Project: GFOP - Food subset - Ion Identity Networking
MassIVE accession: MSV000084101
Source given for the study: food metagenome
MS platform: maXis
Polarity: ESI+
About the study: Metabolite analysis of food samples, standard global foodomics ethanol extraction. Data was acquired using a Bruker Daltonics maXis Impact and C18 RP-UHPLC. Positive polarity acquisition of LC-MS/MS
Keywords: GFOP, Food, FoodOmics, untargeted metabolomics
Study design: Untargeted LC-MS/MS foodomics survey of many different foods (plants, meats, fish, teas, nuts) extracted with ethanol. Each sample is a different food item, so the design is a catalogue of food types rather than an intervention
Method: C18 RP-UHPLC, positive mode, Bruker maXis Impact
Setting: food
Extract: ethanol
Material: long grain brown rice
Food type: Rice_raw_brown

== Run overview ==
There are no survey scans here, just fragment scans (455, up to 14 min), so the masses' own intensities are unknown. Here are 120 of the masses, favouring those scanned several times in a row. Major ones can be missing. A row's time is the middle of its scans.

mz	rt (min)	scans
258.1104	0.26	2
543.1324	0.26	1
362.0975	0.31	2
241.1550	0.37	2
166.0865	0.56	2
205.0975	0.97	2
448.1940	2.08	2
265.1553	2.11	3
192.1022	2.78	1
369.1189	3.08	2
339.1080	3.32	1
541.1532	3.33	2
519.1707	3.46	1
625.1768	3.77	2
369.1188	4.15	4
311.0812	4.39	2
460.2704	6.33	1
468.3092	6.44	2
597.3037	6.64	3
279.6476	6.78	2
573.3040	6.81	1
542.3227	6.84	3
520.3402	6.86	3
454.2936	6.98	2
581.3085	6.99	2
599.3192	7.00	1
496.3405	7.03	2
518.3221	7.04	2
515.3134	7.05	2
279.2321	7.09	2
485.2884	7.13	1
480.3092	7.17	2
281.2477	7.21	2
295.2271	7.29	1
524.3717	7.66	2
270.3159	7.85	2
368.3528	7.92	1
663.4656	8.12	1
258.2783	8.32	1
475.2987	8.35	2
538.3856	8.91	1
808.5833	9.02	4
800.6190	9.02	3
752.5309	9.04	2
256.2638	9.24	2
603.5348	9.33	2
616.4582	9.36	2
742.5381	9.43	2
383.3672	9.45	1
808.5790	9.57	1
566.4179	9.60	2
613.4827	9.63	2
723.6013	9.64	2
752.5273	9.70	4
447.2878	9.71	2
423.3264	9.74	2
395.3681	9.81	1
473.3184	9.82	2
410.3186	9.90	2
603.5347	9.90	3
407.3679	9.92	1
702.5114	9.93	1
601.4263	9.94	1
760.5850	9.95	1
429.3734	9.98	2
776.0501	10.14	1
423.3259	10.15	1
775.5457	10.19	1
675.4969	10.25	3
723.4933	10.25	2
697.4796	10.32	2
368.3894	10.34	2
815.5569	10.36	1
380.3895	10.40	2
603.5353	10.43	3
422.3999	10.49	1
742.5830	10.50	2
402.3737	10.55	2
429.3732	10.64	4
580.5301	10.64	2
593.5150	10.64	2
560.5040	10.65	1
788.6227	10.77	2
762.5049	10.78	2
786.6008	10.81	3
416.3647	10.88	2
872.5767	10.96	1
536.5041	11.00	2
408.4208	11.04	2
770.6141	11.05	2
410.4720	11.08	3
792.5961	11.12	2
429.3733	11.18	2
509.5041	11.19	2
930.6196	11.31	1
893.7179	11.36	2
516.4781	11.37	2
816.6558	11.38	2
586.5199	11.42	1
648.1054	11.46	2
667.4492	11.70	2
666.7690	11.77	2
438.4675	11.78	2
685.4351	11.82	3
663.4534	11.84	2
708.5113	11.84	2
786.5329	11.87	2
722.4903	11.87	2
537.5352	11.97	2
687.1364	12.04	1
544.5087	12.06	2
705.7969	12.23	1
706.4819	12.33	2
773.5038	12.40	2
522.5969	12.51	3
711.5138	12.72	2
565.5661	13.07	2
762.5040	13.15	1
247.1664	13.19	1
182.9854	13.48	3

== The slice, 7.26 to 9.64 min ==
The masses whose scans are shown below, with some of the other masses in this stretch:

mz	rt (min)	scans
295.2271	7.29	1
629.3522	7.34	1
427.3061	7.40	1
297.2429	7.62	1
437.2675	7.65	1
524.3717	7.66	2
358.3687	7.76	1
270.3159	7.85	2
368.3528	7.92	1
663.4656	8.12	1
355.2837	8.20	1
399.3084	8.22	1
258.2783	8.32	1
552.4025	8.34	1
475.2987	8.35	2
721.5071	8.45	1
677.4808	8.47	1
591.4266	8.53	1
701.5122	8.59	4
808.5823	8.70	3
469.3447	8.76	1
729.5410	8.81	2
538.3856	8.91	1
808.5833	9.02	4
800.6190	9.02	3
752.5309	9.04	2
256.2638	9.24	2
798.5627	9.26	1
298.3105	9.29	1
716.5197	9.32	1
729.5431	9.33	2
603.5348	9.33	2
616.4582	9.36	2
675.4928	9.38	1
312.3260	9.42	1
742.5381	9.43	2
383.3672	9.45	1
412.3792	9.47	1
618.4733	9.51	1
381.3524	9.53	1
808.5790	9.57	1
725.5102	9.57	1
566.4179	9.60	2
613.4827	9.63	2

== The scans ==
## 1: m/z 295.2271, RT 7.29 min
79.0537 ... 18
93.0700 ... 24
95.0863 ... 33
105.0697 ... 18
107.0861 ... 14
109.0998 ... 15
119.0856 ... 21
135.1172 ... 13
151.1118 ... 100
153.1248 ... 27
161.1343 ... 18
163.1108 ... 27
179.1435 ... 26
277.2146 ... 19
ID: Likely formula C18H30O3 ([M+H]+, ion C18H31O3+). Confidence 0.80.
Peaks:
  m/z 79.0537 C6H7+
  m/z 93.0700 C7H9+
  m/z 95.0863 C7H11+
  m/z 105.0697 C8H9+
  m/z 107.0861 C8H11+
  m/z 119.0856 C9H11+
  m/z 135.1172 C10H15+
  m/z 151.1118 C10H15O+
  m/z 179.1435 C12H19O+

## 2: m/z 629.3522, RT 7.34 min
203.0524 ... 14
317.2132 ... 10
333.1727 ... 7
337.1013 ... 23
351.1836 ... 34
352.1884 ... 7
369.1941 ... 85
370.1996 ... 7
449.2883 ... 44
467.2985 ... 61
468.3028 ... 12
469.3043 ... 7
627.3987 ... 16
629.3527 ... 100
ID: Likely formula C30H54O12 ([M+Na]+, ion C30H54NaO12+).

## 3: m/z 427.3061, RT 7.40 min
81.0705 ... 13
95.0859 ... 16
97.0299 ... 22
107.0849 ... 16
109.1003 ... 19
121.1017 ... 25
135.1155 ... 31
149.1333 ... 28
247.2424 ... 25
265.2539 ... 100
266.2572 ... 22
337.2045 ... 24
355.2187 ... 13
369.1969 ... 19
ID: Ion formula probably C24H43O6+. Confidence 0.89.
Peaks:
  m/z 81.0705 C6H9+
  m/z 95.0859 C7H11+
  m/z 107.0849 C8H11+
  m/z 121.1017 C9H13+
  m/z 149.1333 C11H17+
  m/z 247.2424 C18H31+
  m/z 265.2539 C18H33O+

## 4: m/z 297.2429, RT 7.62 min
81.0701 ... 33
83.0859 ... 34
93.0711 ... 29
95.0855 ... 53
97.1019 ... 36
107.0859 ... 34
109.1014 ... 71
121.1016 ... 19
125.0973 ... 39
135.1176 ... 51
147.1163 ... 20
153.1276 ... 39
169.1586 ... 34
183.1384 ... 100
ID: The ion is C18H33O3+. Confidence 1.00.
Peaks:
  m/z 81.0701 C6H9+
  m/z 83.0859 C6H11+
  m/z 95.0855 C7H11+
  m/z 97.1019 C7H13+
  m/z 107.0859 C8H11+
  m/z 109.1014 C8H13+
  m/z 121.1016 C9H13+
  m/z 135.1176 C10H15+
  m/z 147.1163 C11H15+
  m/z 153.1276 C10H17O+
  m/z 169.1586 C11H21O+
  m/z 183.1384 C11H19O2+

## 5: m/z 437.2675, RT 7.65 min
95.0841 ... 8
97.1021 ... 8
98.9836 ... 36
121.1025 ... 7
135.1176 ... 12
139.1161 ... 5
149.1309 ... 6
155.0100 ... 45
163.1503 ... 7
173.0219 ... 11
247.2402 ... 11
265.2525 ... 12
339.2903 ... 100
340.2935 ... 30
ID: Likely formula C21H41O7P ([M+H]+, ion C21H42O7P+). Confidence 1.00. Likely class: Glycerophospholipids.
Peaks:
  m/z 97.1021 C7H13+
  m/z 98.9836 H4O4P+
  m/z 135.1176 C10H15+
  m/z 155.0100 C3H8O5P+
  m/z 173.0219 C3H10O6P+
  m/z 265.2525 C18H33O+
  m/z 339.2903 C21H39O3+ (H3PO4 lost)

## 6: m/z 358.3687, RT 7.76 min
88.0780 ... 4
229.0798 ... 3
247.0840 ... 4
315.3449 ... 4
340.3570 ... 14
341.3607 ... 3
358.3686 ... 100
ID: Likely formula C22H47NO2 ([M+H]+, ion C22H48NO2+).

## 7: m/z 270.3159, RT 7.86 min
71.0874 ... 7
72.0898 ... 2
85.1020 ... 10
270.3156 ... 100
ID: The ion is C18H40N+. Confidence 1.00. Likely class: Organonitrogen compounds.
Peaks:
  m/z 85.1020 C6H13+
  m/z 270.3156 C18H40N+ precursor

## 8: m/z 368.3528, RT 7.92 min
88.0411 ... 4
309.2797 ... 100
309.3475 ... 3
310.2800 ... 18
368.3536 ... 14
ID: The ion is C23H46NO2+. Confidence 0.99.
Peaks:
  m/z 309.2797 C20H37O2+ (C3H9N lost)
  m/z 368.3536 C23H46NO2+ precursor

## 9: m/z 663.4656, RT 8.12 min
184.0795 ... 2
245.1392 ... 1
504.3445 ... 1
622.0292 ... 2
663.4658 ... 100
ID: Ion formula probably C33H68NaO11+. Another ion of the same compound would help confirm this.

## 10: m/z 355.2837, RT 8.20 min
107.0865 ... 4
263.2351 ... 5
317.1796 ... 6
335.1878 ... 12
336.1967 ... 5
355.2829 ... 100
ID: Ion formula probably C21H39O4+. This scan alone may not settle the call.

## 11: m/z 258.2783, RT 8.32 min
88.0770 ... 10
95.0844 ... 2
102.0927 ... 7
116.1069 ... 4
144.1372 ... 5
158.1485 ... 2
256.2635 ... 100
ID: Ion formula probably C16H36NO+.

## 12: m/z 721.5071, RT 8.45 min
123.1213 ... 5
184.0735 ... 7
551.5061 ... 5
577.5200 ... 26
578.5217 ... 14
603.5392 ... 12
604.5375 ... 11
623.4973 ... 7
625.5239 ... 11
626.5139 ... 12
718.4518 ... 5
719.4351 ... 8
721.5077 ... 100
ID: Ion formula probably C36H74NaO12+. Another ion of the same compound would help confirm this.

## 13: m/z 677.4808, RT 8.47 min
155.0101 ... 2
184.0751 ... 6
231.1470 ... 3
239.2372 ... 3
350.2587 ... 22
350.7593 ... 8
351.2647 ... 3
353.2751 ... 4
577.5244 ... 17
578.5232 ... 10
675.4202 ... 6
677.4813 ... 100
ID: Ion formula probably C34H70NaO11+. Another ion of the same compound would help confirm this.

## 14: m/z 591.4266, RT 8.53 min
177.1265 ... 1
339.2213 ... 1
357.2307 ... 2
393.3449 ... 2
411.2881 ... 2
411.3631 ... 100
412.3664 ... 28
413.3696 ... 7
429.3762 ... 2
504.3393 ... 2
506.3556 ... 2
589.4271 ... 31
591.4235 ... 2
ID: Likely formula C35H58O7 ([M+H]+, ion C35H59O7+). Confidence 0.94.
Peaks:
  m/z 411.3631 C29H47O+
  m/z 591.4235 C35H59O7+ precursor
Chance of each structure for C35H58O7 [M+H]+:
  47% CCC(CCC(C)C1CCC2C3C(=O)C=C4CC(OC5OC(CO)C(O)C(O)C5O)CCC4(C)C3CCC12C)C(C)C
  53% none of these

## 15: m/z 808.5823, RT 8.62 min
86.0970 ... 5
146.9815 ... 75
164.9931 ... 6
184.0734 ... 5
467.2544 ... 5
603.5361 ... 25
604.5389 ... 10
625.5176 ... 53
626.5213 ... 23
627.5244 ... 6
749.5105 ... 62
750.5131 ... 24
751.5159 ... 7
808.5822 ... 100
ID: Likely formula C44H84NO8P ([M+Na]+, ion C44H84NNaO8P+). Confidence 0.71. Likely class: Glycerophospholipids.
Peaks:
  m/z 86.0970 C5H12N+
  m/z 146.9815 C2H5NaO4P+
  m/z 164.9931 C2H7NaO5P+
  m/z 467.2544 C23H41NaO6P+
  m/z 603.5361 C39H71O4+
  m/z 749.5105 C41H75NaO8P+ (C3H9N lost)
  m/z 808.5822 C44H84NNaO8P+ precursor

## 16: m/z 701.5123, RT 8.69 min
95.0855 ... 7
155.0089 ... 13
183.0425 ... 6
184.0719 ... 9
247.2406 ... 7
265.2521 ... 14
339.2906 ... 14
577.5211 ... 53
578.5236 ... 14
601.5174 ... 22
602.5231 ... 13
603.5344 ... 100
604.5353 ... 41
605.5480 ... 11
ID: Likely formula C39H73O8P ([M+H]+, ion C39H74O8P+). Confidence 0.95. Likely class: Glycerophospholipids.
Peaks:
  m/z 95.0855 C7H11+
  m/z 183.0425 C5H12O5P+
  m/z 265.2521 C18H33O+
  m/z 339.2906 C21H39O3+
  m/z 577.5211 C37H69O4+
  m/z 601.5174 C39H69O4+
  m/z 603.5344 C39H71O4+ (H3PO4 lost)

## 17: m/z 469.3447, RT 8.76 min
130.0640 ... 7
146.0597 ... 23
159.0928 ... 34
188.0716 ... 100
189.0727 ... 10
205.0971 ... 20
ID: The ion is C29H45N2O3+. Confidence 1.00. Likely class: Carboxylic acids and derivatives.
Peaks:
  m/z 146.0597 C9H8NO+
  m/z 159.0928 C10H11N2+
  m/z 188.0716 C11H10NO2+
  m/z 205.0971 C11H13N2O2+

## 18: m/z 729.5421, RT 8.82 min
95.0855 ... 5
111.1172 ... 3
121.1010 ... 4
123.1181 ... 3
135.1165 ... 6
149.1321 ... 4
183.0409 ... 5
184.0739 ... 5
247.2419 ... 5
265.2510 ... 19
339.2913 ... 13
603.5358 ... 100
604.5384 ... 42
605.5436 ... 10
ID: Likely formula C41H77O8P ([M+H]+, ion C41H78O8P+). Confidence 0.91. Likely class: Glycerophospholipids.
Peaks:
  m/z 95.0855 C7H11+
  m/z 135.1165 C10H15+
  m/z 149.1321 C11H17+
  m/z 183.0409 C5H12O5P+
  m/z 247.2419 C18H31+
  m/z 603.5358 C39H71O4+

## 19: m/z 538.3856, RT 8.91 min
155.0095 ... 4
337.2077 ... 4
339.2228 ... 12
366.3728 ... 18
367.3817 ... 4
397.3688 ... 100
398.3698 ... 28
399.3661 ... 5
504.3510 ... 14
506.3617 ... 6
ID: Level 3: LPE 22:0 | C27H56NO7P | [M+H]+. Branching and the place of the chain on the backbone are not determined.
Peaks:
  m/z 366.3728 C24H48NO+
  m/z 397.3688 C25H49O3+
  m/z 506.3617 C26H53NO6P+ (CH4O lost)

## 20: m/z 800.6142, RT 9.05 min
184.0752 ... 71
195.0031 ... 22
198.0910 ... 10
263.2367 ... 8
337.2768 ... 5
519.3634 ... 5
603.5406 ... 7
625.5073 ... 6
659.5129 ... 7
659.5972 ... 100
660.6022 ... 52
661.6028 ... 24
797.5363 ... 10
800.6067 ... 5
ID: The ion is C45H87NO8P+. Confidence 1.00. Likely class: Glycerophospholipids.
Peaks:
  m/z 184.0752 C12H10NO+
  m/z 198.0910 C13H12NO+
  m/z 263.2367 C18H31O+
  m/z 659.5972 C43H79O4+

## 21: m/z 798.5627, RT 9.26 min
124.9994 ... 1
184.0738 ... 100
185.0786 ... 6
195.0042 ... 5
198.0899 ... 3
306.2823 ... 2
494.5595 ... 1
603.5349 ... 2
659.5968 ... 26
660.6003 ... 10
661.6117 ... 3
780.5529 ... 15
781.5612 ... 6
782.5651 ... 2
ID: [M+H]+ of PC 36:4;O, C44H80NO9P. Confidence 0.92.
Peaks:
  m/z 184.0738 C5H15NO4P+
  m/z 659.5968 C43H79O4+
  m/z 780.5529 C44H79NO8P+ (H2O lost)

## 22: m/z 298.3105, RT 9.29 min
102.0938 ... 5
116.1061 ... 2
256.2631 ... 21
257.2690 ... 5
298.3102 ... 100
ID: Likely formula C19H39NO ([M+H]+, ion C19H40NO+). Confidence 0.92. Likely class: Fatty Acyls. This scan alone may not settle the call.
Peaks:
  m/z 256.2631 C16H34NO+ (C3H6 lost)
  m/z 298.3102 C19H40NO+ precursor

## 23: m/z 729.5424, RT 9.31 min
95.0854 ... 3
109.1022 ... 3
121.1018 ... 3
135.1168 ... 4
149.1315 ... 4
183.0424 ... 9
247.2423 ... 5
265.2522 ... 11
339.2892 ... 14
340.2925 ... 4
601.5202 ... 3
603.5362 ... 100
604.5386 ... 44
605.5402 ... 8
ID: Likely formula C41H77O8P ([M+H]+, ion C41H78O8P+). Confidence 0.92. Likely class: Glycerophospholipids.
Peaks:
  m/z 135.1168 C10H15+
  m/z 183.0424 C5H12O5P+
  m/z 247.2423 C18H31+
  m/z 265.2522 C18H33O+
  m/z 339.2892 C21H39O3+
  m/z 603.5362 C39H71O4+

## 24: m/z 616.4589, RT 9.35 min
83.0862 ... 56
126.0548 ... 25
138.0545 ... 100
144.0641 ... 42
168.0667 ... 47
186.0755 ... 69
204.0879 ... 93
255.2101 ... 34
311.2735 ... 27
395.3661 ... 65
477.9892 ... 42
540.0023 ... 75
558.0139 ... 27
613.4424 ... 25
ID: Small ions: 126.0548 C6H8NO2+, 83.0862 C6H11+.

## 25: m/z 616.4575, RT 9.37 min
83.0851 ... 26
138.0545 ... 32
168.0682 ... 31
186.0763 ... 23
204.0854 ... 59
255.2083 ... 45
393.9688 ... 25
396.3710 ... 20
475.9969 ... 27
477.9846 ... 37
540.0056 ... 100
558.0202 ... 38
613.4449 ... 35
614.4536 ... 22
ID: Small ions: 83.0851 C6H11+.

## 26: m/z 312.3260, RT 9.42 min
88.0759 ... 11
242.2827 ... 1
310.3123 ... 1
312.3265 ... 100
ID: Likely formula C20H41NO ([M+H]+, ion C20H42NO+). Confidence 0.98.
Peaks:
  m/z 88.0759 C4H10NO+
  m/z 312.3265 C20H42NO+ precursor
Chance of each structure for C20H41NO [M+H]+:
  15% N-hexadecylbutanamide, CCCCCCCCCCCCCCCCNC(=O)CCC
  6% N-hexadecyl-2-methylpropanamide, CCCCCCCCCCCCCCCCNC(=O)C(C)C
  4% 4-hexadecylmorpholine, CCCCCCCCCCCCCCCCN1CCOCC1
  75% none of these

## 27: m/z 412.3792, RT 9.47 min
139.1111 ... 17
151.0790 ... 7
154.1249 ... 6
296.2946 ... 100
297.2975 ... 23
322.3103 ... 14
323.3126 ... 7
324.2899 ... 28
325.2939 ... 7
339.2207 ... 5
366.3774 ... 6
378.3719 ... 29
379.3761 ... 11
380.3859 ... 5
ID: Ranked ion formulas (unconfirmed): C25H50NO3+ 0.85. The first would be C25H49NO3 as [M+H]+. Under C25H50NO3+: assigned ions: 324.2899 C20H38NO2+, 322.3103 C21H40NO+, 296.2946 C19H38NO+, 139.1111 C9H15O+.

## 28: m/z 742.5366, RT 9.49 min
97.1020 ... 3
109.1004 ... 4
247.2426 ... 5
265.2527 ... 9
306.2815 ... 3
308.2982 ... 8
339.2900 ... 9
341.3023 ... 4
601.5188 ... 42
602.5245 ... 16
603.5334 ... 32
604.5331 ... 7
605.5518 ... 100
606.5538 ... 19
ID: PE 36:3, C41H76NO8P, [M+H]+; phosphatidylethanolamine by its class-specific fragments.
Peaks:
  m/z 247.2426 C18H31+
  m/z 265.2527 C18H33O+
  m/z 339.2900 C21H39O3+
  m/z 601.5188 C39H69O4+
  m/z 603.5334 C39H71O4+
  m/z 604.5331 C38H70NO4+
  m/z 605.5518 C39H73O4+

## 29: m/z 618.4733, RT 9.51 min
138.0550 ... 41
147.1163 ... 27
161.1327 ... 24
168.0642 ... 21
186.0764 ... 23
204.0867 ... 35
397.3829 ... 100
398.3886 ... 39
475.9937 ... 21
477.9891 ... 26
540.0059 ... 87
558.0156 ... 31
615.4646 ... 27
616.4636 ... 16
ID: Small ions: 161.1327 C12H17+, 147.1163 C11H15+, 138.0550 C7H8NO2+.

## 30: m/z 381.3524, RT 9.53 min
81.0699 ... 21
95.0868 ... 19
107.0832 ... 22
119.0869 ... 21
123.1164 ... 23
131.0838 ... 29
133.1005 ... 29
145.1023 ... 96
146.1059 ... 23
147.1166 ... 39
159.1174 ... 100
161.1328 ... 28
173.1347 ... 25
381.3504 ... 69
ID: Small ions: 161.1328 C12H17+, 159.1174 C12H15+, 147.1166 C11H15+, 123.1164 C9H15+, 81.0699 C6H9+.

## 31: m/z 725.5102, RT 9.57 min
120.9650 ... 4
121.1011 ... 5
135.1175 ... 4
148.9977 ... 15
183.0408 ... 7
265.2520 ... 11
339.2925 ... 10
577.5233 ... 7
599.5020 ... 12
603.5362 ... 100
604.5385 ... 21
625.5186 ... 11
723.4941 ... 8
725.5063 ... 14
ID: Likely formula C41H73O8P ([M+H]+, ion C41H74O8P+). This scan alone may not settle the call. Confidence 0.87.
Peaks:
  m/z 121.1011 C9H13+
  m/z 135.1175 C10H15+
  m/z 265.2520 C18H33O+
  m/z 599.5020 C39H67O4+
  m/z 603.5362 C39H71O4+
  m/z 625.5186 C41H69O4+
  m/z 725.5063 C41H74O8P+ precursor

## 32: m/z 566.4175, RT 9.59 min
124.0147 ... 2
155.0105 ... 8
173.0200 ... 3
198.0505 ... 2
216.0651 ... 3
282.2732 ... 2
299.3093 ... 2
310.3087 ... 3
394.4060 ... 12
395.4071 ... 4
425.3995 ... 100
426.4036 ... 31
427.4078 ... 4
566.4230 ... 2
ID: lysophosphatidylethanolamine; LPE 24:0; C29H60NO7P; [M+H]+.
Peaks:
  m/z 155.0105 C3H8O5P+
  m/z 394.4060 C26H52NO+
  m/z 425.3995 C27H53O3+
  m/z 566.4230 C29H61NO7P+ precursor

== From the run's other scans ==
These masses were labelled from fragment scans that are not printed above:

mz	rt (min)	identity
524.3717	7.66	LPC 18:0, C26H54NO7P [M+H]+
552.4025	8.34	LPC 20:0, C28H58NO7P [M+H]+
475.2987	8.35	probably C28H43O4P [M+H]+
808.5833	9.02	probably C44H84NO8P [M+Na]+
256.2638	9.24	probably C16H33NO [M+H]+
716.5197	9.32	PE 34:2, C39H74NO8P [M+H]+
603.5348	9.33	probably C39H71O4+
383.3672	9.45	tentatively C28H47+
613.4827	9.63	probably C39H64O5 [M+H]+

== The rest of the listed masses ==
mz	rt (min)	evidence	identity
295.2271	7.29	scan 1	probably C18H30O3 [M+H]+
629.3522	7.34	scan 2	probably C30H54O12 [M+Na]+
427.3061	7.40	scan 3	tentatively C24H43O6+
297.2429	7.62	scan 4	C18H33O3+
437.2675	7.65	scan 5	probably C21H41O7P [M+H]+
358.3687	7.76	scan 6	probably C22H47NO2 [M+H]+
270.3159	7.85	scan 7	C18H40N+
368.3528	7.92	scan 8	C23H46NO2+
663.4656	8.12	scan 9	tentatively C33H68NaO11+
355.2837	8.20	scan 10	tentatively C21H39O4+
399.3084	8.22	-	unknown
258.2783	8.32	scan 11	tentatively C16H36NO+
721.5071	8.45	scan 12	tentatively C36H74NaO12+
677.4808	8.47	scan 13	tentatively C34H70NaO11+
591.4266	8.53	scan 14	probably C35H58O7 [M+H]+
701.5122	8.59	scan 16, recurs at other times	probably C39H73O8P [M+H]+ (perhaps background, or a peak's tail)
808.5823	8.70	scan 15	probably C44H84NO8P [M+Na]+
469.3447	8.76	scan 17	C29H45N2O3+
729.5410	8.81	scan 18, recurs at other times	probably C41H77O8P [M+H]+ (perhaps background, or a peak's tail)
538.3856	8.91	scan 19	LPE 22:0, C27H56NO7P [M+H]+
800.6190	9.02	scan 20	C45H87NO8P+
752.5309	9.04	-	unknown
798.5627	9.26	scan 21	PC 36:4;O, C44H80NO9P [M+H]+
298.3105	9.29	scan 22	probably C19H39NO [M+H]+
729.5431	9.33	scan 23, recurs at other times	probably C41H77O8P [M+H]+ (perhaps background, or a peak's tail)
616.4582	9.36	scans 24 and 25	unknown
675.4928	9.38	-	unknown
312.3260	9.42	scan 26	probably C20H41NO [M+H]+
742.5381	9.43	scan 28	PE 36:3, C41H76NO8P [M+H]+
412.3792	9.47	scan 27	unknown
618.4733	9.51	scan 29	unknown
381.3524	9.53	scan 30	unknown
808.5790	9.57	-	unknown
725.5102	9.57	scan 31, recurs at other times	probably C41H73O8P [M+H]+ (perhaps background, or a peak's tail)
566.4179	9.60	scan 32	LPE 24:0, C29H60NO7P [M+H]+